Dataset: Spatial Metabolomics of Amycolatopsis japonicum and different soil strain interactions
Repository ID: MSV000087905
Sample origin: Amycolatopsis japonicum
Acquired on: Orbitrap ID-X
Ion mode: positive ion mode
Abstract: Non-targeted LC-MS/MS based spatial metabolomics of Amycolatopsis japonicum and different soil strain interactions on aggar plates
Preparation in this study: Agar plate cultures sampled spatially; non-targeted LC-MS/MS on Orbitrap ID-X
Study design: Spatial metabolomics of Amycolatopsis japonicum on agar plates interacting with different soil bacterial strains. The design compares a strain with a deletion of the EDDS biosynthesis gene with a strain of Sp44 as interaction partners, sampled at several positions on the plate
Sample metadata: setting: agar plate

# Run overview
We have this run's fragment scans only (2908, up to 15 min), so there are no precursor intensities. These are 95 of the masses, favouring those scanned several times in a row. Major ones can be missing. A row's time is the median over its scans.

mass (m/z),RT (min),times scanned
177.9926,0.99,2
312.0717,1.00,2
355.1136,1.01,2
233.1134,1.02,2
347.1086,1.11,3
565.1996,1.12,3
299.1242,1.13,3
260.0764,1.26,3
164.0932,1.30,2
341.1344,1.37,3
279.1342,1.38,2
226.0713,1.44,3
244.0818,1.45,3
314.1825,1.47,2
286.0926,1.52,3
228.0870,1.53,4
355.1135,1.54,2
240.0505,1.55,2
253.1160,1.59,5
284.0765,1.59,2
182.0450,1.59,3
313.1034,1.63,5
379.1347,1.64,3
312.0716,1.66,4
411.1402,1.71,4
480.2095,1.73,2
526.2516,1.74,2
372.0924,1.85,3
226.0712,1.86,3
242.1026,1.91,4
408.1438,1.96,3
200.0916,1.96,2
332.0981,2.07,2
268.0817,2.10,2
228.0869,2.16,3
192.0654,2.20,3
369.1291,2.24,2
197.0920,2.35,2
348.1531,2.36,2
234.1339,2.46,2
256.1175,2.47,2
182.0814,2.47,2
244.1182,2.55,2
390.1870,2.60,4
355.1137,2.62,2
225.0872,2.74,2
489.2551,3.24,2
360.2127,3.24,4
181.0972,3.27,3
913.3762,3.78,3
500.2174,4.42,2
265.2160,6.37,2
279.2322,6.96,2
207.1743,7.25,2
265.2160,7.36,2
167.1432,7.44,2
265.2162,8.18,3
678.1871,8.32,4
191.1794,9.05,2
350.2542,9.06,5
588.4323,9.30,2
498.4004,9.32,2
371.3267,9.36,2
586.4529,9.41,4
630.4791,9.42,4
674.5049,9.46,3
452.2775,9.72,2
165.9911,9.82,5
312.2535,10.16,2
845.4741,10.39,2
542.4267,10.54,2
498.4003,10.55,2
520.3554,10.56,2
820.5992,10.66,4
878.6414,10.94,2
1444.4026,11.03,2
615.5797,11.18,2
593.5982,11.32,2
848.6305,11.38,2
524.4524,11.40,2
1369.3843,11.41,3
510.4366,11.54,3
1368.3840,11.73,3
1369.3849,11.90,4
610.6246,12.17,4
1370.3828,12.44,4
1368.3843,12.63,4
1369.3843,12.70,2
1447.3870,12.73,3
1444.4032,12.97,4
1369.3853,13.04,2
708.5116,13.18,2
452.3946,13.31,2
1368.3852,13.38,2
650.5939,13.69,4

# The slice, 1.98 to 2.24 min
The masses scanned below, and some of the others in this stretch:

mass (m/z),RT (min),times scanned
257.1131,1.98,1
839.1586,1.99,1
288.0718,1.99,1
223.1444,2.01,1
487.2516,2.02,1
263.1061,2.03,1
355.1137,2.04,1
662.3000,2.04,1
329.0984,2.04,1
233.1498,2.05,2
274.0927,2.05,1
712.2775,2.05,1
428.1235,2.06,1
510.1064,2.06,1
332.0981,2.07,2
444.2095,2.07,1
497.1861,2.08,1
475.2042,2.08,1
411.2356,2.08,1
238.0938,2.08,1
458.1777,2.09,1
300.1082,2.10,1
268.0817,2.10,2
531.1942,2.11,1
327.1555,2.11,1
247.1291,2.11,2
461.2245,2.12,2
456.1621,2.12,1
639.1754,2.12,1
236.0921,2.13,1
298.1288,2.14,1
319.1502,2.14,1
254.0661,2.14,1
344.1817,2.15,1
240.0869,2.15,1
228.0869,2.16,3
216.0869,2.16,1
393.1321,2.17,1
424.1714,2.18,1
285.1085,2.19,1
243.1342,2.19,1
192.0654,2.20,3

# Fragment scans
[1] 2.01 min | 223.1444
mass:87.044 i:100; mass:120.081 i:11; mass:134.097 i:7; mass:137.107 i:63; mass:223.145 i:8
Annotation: Composition C12H19N2O2+; not identified further.

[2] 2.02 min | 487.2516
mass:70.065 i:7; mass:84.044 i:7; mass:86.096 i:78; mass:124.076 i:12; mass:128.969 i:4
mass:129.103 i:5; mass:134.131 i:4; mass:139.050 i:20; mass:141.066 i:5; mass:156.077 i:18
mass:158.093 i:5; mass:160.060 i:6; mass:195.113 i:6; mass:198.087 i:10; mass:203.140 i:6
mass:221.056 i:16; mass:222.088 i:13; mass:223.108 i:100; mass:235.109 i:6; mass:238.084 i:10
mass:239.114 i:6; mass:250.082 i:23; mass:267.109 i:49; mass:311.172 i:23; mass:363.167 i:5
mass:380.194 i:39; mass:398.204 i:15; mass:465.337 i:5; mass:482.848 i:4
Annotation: C20H35N6O8+; most likely C20H31N5O8 as [M+NH4]+. No structure assigned. This ion alone may not settle the call.

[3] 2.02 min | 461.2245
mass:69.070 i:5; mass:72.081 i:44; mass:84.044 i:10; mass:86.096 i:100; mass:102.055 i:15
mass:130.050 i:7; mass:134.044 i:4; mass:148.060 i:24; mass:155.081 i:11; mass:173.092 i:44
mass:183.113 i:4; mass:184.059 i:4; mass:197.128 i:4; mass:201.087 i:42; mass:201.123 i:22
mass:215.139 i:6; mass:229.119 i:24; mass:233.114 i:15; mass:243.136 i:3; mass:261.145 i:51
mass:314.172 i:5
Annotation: C19H33N4O9+; most likely C19H32N4O9 as [M+H]+. No structure assigned. Class: Polypeptides.

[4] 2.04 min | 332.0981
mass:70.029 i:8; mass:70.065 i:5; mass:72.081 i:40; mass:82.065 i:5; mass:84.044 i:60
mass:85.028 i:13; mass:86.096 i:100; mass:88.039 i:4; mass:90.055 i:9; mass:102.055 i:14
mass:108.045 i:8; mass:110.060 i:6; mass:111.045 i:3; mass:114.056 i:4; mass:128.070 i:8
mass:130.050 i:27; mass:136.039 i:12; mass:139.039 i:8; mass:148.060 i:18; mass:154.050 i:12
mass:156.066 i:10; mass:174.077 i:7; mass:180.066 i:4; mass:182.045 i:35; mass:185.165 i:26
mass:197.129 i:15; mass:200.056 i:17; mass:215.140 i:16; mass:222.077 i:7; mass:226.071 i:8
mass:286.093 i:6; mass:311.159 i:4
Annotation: Best ion formula, uncertain: C13H18NO9+.

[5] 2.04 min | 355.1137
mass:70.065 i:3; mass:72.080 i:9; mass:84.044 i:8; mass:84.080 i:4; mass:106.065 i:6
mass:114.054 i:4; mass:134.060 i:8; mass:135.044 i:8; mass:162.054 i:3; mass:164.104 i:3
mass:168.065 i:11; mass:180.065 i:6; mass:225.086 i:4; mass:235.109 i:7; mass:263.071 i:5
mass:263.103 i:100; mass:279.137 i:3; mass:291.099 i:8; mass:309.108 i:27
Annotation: C15H19N2O8+; most likely C15H18N2O8 as [M+H]+. No structure assigned.

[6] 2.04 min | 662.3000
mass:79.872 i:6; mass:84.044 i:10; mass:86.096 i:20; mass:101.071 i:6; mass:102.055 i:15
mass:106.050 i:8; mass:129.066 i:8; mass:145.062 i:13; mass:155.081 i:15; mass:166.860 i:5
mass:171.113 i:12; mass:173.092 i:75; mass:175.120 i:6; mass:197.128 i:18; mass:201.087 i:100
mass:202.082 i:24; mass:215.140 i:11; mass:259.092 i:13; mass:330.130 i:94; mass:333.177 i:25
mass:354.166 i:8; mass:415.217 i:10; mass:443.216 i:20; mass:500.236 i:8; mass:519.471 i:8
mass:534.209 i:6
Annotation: Small ions: 155.081 C7H11N2O2+, 106.050 C3H8NO3+, 102.055 C4H8NO2+, 86.096 C5H12N+, 84.044 C4H6NO+. No confident formula. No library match.

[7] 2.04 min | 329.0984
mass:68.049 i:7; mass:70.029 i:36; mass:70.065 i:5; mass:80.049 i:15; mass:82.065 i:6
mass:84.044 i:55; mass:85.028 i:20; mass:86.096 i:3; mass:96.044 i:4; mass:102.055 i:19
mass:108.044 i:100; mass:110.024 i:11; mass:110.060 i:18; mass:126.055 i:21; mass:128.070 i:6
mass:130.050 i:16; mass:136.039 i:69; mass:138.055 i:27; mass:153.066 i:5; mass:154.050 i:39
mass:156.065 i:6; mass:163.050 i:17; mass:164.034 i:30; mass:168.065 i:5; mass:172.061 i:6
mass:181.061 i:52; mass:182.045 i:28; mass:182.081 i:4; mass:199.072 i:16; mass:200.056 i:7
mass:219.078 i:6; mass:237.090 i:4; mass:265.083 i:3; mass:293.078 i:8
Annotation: Peaks explained: 136.039 C7H6NO2+, 108.044 C6H6NO+, 84.044 C4H6NO+. Composition C13H17N2O8+; not identified further.

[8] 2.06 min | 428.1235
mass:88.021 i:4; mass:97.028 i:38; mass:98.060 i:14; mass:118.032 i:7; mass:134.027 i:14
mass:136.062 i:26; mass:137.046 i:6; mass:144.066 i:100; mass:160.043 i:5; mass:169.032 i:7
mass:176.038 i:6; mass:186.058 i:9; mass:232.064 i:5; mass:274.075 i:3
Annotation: C16H22N5O7S+; most likely C16H21N5O7S as [M+H]+. No structure assigned.
Chance of each structure for C16H21N5O7S [M+H]+:
- CC(=O)NC(CCSCC1OC(n2cnc3c(O)ncnc32)C(O)C1O)C(=O)O (in silico) (0.22)
- none of these (0.78)

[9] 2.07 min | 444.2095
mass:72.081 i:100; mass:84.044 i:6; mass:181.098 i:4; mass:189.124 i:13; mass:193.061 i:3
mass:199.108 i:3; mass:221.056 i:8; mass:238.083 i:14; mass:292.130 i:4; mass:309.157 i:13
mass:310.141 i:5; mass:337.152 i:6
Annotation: Small ions: 84.044 C4H6NO+, 72.081 C4H10N+. No confident formula. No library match.

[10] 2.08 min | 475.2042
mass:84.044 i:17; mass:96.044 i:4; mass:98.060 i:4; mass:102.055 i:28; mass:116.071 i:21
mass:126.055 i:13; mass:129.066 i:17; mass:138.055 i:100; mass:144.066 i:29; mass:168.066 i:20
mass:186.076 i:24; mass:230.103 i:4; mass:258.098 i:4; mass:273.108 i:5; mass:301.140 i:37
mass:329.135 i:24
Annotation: Composition C19H31N4O10+; not identified further.
Chance of each structure:
- (NAM)-Aq, CC(=O)NC1C(O)OC(CO)C(O)C1OC(C)C(=O)NC(C)C(=O)NC(CCC(=O)O)C(N)=O as [M+H-H2O]+ (0.23)
- CC(=O)NC1C2OCC(O2)C(O)C1OC(C)C(=O)NC(C)C(=O)NC(CCC(=O)O)C(N)=O as [M+H]+ (in silico) (0.08)
- CC(=O)NC(C=O)C(OC(C)C(=O)NC(C)C(=O)NC(CCC(=O)O)C(N)=O)C(O)C(O)CO as [M+H-H2O]+ (0.03)
- none of these (0.66)

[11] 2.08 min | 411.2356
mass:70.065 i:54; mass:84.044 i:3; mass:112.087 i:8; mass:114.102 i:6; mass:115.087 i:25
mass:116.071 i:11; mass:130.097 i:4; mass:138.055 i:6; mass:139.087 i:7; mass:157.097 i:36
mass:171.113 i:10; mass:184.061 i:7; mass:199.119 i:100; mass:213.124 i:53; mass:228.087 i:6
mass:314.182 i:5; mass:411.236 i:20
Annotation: C18H31N6O5+; most likely C18H30N6O5 as [M+H]+. No structure assigned.
Chance of each structure for C18H30N6O5 [M+H]+:
- CC(=O)NC(CCCNC(=N)N)C(=O)N1CCCC1C(=O)N1CCCC1C(=O)O (in silico) (0.16)
- none of these (0.84)

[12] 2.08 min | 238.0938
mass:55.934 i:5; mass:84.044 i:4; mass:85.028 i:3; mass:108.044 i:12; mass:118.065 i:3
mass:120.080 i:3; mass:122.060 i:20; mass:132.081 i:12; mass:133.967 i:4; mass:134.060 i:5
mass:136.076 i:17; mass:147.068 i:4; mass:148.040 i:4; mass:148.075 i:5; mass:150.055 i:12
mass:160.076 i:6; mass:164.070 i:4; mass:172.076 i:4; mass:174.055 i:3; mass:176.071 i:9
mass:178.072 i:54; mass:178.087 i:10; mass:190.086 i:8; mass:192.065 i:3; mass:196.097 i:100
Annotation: Precursor loses C2H4O2 to 178.072. Small ions: 136.076 C8H10NO+, 132.081 C9H10N+, 122.060 C7H8NO+, 108.044 C6H6NO+. No confident formula. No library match.

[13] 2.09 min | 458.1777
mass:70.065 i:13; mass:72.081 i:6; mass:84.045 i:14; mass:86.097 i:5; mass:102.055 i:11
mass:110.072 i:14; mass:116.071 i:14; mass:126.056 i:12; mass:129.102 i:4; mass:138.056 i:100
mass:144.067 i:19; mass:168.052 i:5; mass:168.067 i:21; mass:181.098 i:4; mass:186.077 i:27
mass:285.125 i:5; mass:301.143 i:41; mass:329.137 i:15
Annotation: Best ion formula, uncertain: C19H28N3O10+. This ion alone may not settle the call.

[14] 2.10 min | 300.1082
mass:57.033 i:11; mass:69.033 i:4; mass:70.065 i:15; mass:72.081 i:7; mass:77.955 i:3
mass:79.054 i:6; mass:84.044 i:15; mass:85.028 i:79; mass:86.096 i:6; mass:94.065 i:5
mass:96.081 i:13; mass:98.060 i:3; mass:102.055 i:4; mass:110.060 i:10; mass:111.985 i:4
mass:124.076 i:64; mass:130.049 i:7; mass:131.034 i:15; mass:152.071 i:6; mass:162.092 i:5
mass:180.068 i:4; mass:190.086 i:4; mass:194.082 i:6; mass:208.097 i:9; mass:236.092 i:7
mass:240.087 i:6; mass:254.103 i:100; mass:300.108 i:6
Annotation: Fragments: 254.103 C12H16NO5+, 131.034 C5H7O4+, 124.076 C7H10NO+, 85.028 C4H5O2+. C13H18NO7+; most likely C13H17NO7 as [M+H]+. No structure assigned.

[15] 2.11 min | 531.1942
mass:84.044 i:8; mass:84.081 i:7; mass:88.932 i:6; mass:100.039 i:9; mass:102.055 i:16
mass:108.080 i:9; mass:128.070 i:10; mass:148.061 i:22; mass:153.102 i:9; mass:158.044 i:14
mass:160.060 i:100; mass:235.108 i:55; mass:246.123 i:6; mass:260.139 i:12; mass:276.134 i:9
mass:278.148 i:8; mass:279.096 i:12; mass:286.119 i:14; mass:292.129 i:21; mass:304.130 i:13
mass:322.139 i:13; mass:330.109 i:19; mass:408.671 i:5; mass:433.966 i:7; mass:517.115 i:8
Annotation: Small ions: 160.060 C6H10NO4+, 158.044 C6H8NO4+, 148.061 C5H10NO4+, 128.070 C6H10NO2+, 102.055 C4H8NO2+. No confident formula. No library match.

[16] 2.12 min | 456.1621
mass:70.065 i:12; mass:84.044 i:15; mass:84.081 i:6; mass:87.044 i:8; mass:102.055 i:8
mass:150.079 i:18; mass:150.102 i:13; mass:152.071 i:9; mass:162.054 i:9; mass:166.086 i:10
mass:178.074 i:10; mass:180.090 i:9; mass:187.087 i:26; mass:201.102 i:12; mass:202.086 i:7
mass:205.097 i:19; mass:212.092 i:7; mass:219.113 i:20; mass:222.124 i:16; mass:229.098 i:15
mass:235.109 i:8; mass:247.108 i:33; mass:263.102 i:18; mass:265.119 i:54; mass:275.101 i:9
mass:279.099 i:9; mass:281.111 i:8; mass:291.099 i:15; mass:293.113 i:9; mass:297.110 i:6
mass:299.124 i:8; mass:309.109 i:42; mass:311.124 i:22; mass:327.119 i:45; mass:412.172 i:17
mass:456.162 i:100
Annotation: Precursor loses CO2 to 412.172, C5H7NO3 to 327.119. Small ions: 152.071 C8H10NO2+, 150.102 C8H12N3+, 102.055 C4H8NO2+, 84.044 C4H6NO+, 70.065 C4H8N+. No confident formula. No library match.

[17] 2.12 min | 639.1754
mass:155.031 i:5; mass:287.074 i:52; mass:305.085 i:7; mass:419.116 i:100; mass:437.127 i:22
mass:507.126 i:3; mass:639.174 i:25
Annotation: C23H36NaO19+; most likely C23H36O19 as [M+Na]+. No structure assigned.

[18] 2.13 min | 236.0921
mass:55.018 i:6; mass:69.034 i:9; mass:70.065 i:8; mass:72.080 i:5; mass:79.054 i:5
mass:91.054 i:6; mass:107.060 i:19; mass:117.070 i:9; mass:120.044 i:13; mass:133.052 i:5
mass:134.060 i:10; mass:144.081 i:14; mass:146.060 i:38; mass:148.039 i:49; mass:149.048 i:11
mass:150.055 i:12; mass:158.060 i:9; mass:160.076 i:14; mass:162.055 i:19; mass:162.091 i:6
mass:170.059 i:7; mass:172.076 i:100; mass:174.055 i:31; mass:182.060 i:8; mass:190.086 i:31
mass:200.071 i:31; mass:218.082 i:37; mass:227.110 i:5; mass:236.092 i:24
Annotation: C12H14NO4+; most likely C12H13NO4 as [M+H]+. No structure assigned.

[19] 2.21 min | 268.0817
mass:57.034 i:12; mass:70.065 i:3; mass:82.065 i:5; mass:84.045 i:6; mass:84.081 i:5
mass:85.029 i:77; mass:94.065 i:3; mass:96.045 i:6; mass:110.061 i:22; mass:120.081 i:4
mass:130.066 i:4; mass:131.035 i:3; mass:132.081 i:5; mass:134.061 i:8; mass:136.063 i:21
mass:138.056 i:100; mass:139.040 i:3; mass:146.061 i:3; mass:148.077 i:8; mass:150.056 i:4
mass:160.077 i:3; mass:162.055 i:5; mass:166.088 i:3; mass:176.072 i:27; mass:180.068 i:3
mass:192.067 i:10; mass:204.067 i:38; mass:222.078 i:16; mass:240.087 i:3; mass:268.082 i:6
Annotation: Composition C12H14NO6+; not identified further. This ion alone may not settle the call.

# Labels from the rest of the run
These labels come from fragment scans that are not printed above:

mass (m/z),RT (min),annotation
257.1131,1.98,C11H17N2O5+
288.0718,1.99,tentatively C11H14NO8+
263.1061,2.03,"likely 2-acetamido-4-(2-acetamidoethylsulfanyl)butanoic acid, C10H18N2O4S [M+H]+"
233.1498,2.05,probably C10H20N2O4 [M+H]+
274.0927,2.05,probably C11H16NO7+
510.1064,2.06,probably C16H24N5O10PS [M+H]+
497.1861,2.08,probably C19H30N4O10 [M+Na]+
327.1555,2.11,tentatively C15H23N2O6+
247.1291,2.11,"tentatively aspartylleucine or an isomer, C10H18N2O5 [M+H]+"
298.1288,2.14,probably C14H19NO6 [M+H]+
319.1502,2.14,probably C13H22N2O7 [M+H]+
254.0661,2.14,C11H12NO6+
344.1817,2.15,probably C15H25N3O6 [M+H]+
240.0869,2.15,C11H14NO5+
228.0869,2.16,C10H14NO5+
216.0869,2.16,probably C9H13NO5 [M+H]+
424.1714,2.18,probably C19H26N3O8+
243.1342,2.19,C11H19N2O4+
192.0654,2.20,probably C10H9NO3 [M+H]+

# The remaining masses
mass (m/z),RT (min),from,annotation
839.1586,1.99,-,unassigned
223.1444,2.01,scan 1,C12H19N2O2+
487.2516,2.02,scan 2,probably C20H31N5O8 [M+NH4]+
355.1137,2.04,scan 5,probably C15H18N2O8 [M+H]+
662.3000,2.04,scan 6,unassigned
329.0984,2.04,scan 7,C13H17N2O8+
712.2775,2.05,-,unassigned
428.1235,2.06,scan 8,probably C16H21N5O7S [M+H]+
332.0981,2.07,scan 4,tentatively C13H18NO9+
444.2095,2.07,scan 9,unassigned
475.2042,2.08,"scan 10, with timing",probably [M+H]+ of the molecule that gives 497.1861 (C19H30N4O10)
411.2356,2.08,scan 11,probably C18H30N6O5 [M+H]+
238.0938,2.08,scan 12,unassigned
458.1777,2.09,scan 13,tentatively C19H28N3O10+
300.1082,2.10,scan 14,probably C13H17NO7 [M+H]+
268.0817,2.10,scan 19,probably C12H14NO6+
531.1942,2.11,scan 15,unassigned
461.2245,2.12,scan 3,probably C19H32N4O9 [M+H]+
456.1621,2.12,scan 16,unassigned
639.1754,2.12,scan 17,probably C23H36O19 [M+Na]+
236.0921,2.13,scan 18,probably C12H13NO4 [M+H]+
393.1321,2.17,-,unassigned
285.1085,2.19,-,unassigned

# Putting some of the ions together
- At 2.08 min, 2 masses probably come from one molecule, C19H30N4O10: 497.1861 [M+Na]+ and 475.2042 [M+H]+.